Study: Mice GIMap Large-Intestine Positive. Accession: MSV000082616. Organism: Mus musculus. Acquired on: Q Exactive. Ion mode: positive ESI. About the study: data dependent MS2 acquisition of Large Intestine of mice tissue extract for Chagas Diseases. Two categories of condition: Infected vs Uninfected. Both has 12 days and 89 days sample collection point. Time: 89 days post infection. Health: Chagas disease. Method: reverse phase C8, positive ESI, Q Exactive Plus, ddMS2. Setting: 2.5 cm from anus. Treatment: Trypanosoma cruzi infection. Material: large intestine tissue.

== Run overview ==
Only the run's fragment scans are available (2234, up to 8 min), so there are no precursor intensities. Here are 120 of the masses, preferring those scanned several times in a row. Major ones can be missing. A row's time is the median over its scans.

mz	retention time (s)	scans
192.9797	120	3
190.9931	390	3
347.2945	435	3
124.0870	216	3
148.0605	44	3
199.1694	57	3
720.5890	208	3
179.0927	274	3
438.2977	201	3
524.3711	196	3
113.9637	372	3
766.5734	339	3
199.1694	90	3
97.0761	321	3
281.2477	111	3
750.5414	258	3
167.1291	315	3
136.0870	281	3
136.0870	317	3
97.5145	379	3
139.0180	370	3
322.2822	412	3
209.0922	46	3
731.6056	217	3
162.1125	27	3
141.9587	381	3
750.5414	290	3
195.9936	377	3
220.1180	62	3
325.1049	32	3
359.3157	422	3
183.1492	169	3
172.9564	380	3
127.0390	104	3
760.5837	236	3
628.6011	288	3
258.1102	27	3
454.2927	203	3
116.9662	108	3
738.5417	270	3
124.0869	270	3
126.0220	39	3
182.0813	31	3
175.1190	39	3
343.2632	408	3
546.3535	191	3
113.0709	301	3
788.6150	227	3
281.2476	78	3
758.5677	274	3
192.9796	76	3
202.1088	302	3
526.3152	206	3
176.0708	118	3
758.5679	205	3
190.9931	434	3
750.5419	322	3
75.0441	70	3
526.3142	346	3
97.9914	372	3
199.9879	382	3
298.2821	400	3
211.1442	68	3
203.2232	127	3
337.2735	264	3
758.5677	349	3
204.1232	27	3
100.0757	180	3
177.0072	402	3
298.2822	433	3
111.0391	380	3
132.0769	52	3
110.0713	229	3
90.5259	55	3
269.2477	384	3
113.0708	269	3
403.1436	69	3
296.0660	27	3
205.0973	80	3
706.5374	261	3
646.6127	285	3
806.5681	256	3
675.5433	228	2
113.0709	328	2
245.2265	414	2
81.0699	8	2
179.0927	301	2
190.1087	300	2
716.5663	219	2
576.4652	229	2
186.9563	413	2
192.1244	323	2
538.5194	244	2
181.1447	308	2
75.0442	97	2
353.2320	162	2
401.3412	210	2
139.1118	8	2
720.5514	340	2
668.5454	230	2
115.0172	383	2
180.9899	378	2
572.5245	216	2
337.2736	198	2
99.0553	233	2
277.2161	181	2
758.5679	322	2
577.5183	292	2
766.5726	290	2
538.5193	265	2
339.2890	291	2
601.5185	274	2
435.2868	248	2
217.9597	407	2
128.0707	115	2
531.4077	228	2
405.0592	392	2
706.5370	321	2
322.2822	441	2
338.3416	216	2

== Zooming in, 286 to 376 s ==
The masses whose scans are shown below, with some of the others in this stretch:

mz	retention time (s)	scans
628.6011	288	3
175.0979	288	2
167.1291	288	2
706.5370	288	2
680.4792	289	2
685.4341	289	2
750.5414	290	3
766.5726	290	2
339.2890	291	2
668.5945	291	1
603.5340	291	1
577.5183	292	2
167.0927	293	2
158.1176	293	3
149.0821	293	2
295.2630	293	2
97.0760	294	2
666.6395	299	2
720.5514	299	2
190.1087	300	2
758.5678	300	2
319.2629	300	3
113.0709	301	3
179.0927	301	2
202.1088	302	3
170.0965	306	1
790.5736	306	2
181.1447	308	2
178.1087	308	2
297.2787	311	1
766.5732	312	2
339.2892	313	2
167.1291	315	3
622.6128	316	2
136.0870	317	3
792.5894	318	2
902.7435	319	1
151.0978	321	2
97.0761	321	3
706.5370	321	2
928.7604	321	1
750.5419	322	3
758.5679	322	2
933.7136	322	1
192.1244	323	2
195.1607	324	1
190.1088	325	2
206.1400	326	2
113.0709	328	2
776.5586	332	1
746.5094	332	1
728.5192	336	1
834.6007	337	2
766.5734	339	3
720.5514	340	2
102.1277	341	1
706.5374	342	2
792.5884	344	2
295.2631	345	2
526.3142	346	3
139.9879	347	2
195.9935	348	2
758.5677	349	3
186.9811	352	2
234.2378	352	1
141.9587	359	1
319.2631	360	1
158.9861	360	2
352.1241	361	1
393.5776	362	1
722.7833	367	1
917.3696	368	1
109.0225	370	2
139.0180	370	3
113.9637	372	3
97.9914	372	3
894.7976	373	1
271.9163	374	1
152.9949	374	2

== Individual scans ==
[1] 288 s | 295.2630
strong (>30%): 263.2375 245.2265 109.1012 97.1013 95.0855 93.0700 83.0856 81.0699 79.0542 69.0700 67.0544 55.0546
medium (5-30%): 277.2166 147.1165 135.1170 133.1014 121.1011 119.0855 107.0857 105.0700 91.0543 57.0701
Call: Losses from the precursor: CH4O to 263.2375. Fragments: 263.2375 C18H31O+, 245.2265 C18H29+, 95.0855 C7H11+, 81.0699 C6H9+, 69.0700 C5H9+, 55.0546 C4H7+. A weak lead: FA 18:1;O methyl ester, C19H36O3, [M+H-H2O]+. Estimated probability 0.66.

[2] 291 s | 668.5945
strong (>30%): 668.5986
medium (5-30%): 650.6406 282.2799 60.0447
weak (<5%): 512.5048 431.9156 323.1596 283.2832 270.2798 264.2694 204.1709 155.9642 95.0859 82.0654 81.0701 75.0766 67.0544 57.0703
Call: A weak lead: Cer 42:3;O2, C42H79NO3, [M+Na]+. This scan alone may not settle the call. Estimated probability 0.66.

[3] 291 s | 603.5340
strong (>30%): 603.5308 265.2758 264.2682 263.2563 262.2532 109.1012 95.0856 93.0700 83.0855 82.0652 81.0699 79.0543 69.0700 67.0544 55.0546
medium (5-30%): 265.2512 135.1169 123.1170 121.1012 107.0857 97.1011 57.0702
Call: By mass alone: 95.0856 C7H11+, 81.0699 C6H9+, 69.0700 C5H9+, 67.0544 C5H7+, 55.0546 C4H7+.

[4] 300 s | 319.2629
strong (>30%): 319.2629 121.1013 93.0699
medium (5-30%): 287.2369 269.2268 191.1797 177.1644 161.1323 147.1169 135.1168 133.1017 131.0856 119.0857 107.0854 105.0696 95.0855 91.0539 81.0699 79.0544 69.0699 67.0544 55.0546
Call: Losses from the precursor: CH4O to 287.2369. Fragments: 121.1013 C9H13+, 93.0699 C7H9+, 81.0699 C6H9+. A weak lead: FA 20:3;O methyl ester, C21H36O3, [M+H-H2O]+. Estimated probability 0.74.

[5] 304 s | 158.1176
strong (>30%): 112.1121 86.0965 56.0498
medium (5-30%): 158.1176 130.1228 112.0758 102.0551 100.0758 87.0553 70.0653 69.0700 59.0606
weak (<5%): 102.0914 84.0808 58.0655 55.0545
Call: Losses from the precursor: CH2O2 to 112.1121, C2H6O to 112.0758, C4H8 to 102.0551. Assigned product ions: 112.1121 C7H14N+, 102.0551 C4H8NO2+, 86.0965 C5H12N+, 56.0498 C3H6N+. C8H16NO2+; most likely C8H15NO2 as [M+H]+. No structure assigned. Estimated probability 0.88.
Chance of each structure for C8H15NO2 [M+H]+: 13% 2-(ethenylamino)-4-methylpentanoic acid, C=CNC(CC(C)C)C(=O)O; 4% 2-methyl-4-(2-methylpropyl)-1,3-oxazolidin-5-one, CC(C)CC1NC(C)OC1=O; 83% none of these

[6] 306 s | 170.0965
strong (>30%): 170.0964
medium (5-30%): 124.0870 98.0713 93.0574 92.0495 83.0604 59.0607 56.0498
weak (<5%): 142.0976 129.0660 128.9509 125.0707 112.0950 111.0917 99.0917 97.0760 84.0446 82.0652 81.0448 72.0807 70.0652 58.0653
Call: Losses from the precursor: C6H6 to 92.0495. Assigned product ions: 92.0495 C6H6N+, 82.0652 C5H8N+, 70.0652 C4H8N+, 56.0498 C3H6N+. The ion is C12H12N+.

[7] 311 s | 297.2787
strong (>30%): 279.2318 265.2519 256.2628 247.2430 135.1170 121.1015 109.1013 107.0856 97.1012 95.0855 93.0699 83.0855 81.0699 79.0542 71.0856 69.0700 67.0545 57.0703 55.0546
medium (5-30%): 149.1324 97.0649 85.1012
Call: Losses from the precursor: CH4O to 265.2519. Assigned product ions: 81.0699 C6H9+, 69.0700 C5H9+. A weak lead: FA 18:1 methyl ester, C19H36O2, [M+H]+. Estimated probability 0.64.

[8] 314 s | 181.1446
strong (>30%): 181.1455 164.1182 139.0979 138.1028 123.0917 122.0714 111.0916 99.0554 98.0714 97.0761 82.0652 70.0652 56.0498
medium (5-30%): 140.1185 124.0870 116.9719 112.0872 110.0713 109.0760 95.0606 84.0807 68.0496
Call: Losses from the precursor: NH3 to 164.1182, C3H6 to 139.0979, C3H9N to 122.0714. Assigned product ions: 164.1182 C9H14N3+, 138.1028 C7H12N3+, 123.0917 C7H11N2+, 97.0761 C5H9N2+. The ion is C9H17N4+. Estimated probability 0.98.

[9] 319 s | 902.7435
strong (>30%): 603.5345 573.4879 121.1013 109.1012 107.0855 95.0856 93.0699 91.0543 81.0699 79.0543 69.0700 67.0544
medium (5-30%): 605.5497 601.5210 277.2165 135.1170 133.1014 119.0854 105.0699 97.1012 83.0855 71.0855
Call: Tentative composition C55H100NO8+.

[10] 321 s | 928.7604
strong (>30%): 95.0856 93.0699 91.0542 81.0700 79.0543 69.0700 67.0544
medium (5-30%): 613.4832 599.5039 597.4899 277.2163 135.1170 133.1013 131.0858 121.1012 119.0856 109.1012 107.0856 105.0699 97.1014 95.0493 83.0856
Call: Assigned product ions: 95.0856 C7H11+, 81.0700 C6H9+, 79.0543 C6H7+, 67.0544 C5H7+. Tentative composition C57H102NO8+.

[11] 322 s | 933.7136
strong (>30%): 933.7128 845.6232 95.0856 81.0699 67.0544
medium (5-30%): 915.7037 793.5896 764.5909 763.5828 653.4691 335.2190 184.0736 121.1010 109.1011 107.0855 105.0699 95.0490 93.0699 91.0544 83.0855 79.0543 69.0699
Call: Losses from the precursor: H2O to 915.7037. Tentative composition C57H98NaO8+. Estimated probability 0.65.

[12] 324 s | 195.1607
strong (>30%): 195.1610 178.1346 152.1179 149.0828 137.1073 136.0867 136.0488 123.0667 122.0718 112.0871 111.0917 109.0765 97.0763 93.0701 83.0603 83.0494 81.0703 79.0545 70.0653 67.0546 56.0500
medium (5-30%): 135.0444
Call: Losses from the precursor: NH3 to 178.1346, C3H9N to 136.0867. Tentative composition C10H19N4+. This scan alone may not settle the call. Estimated probability 0.73.

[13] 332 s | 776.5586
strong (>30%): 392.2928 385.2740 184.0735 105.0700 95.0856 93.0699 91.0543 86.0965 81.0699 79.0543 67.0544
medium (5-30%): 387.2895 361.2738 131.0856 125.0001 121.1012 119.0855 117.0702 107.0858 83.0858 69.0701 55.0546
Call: Tentative composition C45H79NO7P+. Estimated probability 0.85.

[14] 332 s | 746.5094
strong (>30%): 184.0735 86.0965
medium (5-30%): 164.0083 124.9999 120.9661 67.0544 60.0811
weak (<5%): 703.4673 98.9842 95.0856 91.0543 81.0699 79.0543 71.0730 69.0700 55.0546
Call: Tentative composition C41H74NNaO7P+. This scan alone may not settle the call. Estimated probability 0.71.

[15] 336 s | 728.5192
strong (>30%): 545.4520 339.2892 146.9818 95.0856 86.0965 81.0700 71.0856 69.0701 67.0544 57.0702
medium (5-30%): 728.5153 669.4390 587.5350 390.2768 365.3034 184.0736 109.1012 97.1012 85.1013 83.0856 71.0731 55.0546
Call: Peaks explained: 146.9818 C2H5NaO4P+, 86.0965 C5H12N+. C38H76NNaO8P+; most likely C38H76NO8P as [M+Na]+. No structure assigned. Estimated probability 0.78. Class: Glycerophospholipids.

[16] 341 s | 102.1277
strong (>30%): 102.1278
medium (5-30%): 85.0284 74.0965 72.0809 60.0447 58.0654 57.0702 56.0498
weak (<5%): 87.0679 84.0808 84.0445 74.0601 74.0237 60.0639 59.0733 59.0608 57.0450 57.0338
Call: Losses from the precursor: C2H4 to 74.0965, C2H7N to 57.0702. Peaks explained: 74.0965 C4H12N+, 72.0809 C4H10N+, 58.0654 C3H8N+, 57.0702 C4H9+. [M+H]+ of C6H15N, probably Triethylamine, CCN(CC)CC. Estimated probability 0.73.
Chance of each structure for C6H15N [M+H]+: 73% Triethylamine, CCN(CC)CC; 27% none of these

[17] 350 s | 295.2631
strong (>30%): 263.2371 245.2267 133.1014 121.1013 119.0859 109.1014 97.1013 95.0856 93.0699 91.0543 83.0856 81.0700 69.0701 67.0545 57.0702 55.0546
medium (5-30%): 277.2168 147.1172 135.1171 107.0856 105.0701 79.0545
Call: Losses from the precursor: CH4O to 263.2371. Assigned ions: 81.0700 C6H9+, 69.0701 C5H9+. A weak lead: FA 18:1;O methyl ester, C19H36O3, [M+H-H2O]+. Estimated probability 0.66.

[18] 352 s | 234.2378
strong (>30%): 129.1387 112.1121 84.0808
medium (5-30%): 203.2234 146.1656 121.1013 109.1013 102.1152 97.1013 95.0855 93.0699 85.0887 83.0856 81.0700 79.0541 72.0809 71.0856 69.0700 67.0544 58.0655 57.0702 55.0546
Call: Unknown.

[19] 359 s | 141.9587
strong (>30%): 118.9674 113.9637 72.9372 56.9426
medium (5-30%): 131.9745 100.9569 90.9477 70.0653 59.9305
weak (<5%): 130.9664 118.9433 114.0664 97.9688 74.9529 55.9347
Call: Reads as inorganic or metal-containing ion. Estimated probability 0.80.

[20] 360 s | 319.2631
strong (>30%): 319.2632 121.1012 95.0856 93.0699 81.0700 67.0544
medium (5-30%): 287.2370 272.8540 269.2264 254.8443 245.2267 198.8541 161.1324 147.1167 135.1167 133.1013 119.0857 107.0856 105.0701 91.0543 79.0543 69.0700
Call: Losses from the precursor: CH4O to 287.2370. Assigned product ions: 121.1012 C9H13+, 93.0699 C7H9+, 81.0700 C6H9+, 67.0544 C5H7+. A weak lead: FA 20:3;O methyl ester, C21H36O3, [M+H-H2O]+. Estimated probability 0.73.

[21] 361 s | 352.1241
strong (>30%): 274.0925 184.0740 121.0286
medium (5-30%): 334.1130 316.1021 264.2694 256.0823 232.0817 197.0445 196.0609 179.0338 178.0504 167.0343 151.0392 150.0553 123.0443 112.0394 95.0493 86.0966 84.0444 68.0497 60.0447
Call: Losses from the precursor: H2O to 334.1130, 2 H2O to 316.1021. By mass alone: 123.0443 C7H7O2+, 112.0394 C5H6NO2+, 95.0493 C6H7O+, 86.0966 C5H12N+, 60.0447 C2H6NO+.

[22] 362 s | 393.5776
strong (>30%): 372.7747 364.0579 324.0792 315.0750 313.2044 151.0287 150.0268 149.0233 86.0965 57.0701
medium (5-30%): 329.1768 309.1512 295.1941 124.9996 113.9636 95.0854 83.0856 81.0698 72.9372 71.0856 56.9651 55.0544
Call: By mass alone: 86.0965 C5H12N+, 83.0856 C6H11+, 71.0856 C5H11+, 57.0701 C4H9+, 55.0544 C4H7+. Possible markers: 86.0965 (leucine or isoleucine immonium).

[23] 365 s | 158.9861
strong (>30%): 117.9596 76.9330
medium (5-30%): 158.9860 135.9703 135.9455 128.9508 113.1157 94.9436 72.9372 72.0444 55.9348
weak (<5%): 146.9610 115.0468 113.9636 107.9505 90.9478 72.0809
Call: Reads as inorganic or metal-containing ion. Estimated probability 0.80.

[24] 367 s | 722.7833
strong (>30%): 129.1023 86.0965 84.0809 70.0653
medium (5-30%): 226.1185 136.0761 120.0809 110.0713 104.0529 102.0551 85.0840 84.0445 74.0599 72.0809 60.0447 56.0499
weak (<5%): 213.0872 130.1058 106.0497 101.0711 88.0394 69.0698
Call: By mass alone: 129.1023 C6H13N2O+, 86.0965 C5H12N+, 84.0809 C5H10N+, 84.0445 C4H6NO+, 70.0653 C4H8N+. Possible markers: 84.0809 (lysine or pipecolate immonium), 84.0445 (glutamate or glutamine fragment), 70.0653 (proline immonium).

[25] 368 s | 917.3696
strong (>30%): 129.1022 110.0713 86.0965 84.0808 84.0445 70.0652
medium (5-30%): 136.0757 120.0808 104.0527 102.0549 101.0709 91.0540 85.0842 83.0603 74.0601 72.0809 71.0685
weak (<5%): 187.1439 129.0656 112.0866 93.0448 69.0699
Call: By mass alone: 129.1022 C6H13N2O+, 110.0713 C5H8N3+, 86.0965 C5H12N+, 84.0808 C5H10N+, 70.0652 C4H8N+. Possible markers: 110.0713 (histidine immonium), 86.0965 (leucine or isoleucine immonium), 84.0808 (lysine or pipecolate immonium).

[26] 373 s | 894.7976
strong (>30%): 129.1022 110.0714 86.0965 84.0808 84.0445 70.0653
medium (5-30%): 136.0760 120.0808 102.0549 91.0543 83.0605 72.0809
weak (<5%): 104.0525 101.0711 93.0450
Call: By mass alone: 129.1022 C6H13N2O+, 110.0714 C5H8N3+, 86.0965 C5H12N+, 84.0808 C5H10N+, 70.0653 C4H8N+. Possible markers: 110.0714 (histidine immonium), 86.0965 (leucine or isoleucine immonium), 84.0808 (lysine or pipecolate immonium).

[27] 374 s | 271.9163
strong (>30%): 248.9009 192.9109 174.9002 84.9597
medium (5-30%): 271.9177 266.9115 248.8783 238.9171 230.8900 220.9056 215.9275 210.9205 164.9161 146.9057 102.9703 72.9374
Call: Reads as inorganic or metal-containing ion. Estimated probability 0.80.

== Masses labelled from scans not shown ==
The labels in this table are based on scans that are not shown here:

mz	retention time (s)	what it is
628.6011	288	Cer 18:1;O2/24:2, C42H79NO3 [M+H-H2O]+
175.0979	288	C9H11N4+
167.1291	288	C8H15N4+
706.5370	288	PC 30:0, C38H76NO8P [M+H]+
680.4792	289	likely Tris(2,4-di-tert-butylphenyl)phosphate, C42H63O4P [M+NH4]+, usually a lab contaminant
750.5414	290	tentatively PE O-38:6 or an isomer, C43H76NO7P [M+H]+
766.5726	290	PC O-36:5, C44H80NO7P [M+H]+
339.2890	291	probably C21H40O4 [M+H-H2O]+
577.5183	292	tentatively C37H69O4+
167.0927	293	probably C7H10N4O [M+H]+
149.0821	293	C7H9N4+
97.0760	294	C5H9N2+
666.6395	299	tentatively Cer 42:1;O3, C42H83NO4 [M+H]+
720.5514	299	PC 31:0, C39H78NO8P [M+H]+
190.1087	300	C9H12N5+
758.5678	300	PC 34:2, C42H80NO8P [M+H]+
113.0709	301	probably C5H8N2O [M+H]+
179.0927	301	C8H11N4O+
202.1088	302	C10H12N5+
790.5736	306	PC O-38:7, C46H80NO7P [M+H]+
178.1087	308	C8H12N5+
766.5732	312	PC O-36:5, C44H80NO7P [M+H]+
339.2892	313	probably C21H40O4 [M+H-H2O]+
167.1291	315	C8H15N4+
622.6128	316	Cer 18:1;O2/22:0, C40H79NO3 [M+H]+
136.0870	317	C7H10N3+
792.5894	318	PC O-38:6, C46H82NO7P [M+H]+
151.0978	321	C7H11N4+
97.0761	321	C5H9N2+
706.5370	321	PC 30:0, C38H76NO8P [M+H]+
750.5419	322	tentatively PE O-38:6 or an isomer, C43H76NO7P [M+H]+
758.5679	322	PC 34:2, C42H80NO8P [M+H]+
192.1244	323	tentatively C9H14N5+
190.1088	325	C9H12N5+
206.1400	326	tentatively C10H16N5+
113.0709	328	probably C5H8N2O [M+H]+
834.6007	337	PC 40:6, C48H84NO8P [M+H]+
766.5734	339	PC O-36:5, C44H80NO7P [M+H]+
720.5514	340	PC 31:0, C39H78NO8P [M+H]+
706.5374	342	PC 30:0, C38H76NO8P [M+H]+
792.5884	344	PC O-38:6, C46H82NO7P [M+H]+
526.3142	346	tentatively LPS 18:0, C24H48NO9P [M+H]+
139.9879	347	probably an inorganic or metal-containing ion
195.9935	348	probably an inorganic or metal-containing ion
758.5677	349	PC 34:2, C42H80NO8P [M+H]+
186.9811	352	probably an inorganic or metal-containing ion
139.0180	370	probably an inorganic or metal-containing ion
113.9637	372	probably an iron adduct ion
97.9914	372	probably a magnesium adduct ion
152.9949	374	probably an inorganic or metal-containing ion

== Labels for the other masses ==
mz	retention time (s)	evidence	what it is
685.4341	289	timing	probably [M+Na]+ of the molecule that gives 680.4792 (likely Tris(2,4-di-tert-butylphenyl)phosphate), usually a lab contaminant
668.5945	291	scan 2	tentatively Cer 42:3;O2, C42H79NO3 [M+Na]+
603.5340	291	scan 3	no label
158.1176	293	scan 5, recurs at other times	probably C8H15NO2 [M+H]+ (perhaps background, or a peak's tail)
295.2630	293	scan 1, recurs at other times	tentatively FA 18:1;O methyl ester, C19H36O3 [M+H-H2O]+ (perhaps background, or a peak's tail)
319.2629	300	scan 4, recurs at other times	tentatively FA 20:3;O methyl ester, C21H36O3 [M+H-H2O]+ (perhaps background, or a peak's tail)
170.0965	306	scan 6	probably C12H12N+
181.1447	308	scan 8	C9H17N4+
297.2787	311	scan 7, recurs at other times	tentatively FA 18:1 methyl ester, C19H36O2 [M+H]+ (perhaps background, or a peak's tail)
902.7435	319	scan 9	tentatively C55H100NO8+
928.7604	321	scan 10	tentatively C57H102NO8+
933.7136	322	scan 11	tentatively C57H98NaO8+
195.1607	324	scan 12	tentatively C10H19N4+
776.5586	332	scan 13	tentatively C45H79NO7P+
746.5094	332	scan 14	tentatively C41H74NNaO7P+
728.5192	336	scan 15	probably C38H76NO8P [M+Na]+
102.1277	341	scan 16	likely Triethylamine, C6H15N [M+H]+, usually a lab contaminant
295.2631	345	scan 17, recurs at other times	tentatively FA 18:1;O methyl ester, C19H36O3 [M+H-H2O]+ (perhaps background, or a peak's tail)
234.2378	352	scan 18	no label
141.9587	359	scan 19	probably an inorganic or metal-containing ion
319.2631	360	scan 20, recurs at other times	tentatively FA 20:3;O methyl ester, C21H36O3 [M+H-H2O]+ (perhaps background, or a peak's tail)
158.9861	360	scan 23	probably an inorganic or metal-containing ion
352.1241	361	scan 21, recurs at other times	no label (perhaps background, or a peak's tail)
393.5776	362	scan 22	no label
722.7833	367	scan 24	no label
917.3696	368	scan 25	no label
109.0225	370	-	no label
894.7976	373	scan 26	no label
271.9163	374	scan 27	probably an inorganic or metal-containing ion

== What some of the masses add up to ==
- At 289 s, 2 masses probably come from one molecule, likely Tris(2,4-di-tert-butylphenyl)phosphate (C42H63O4P), usually a lab contaminant: 680.4792 [M+NH4]+ and 685.4341 [M+Na]+.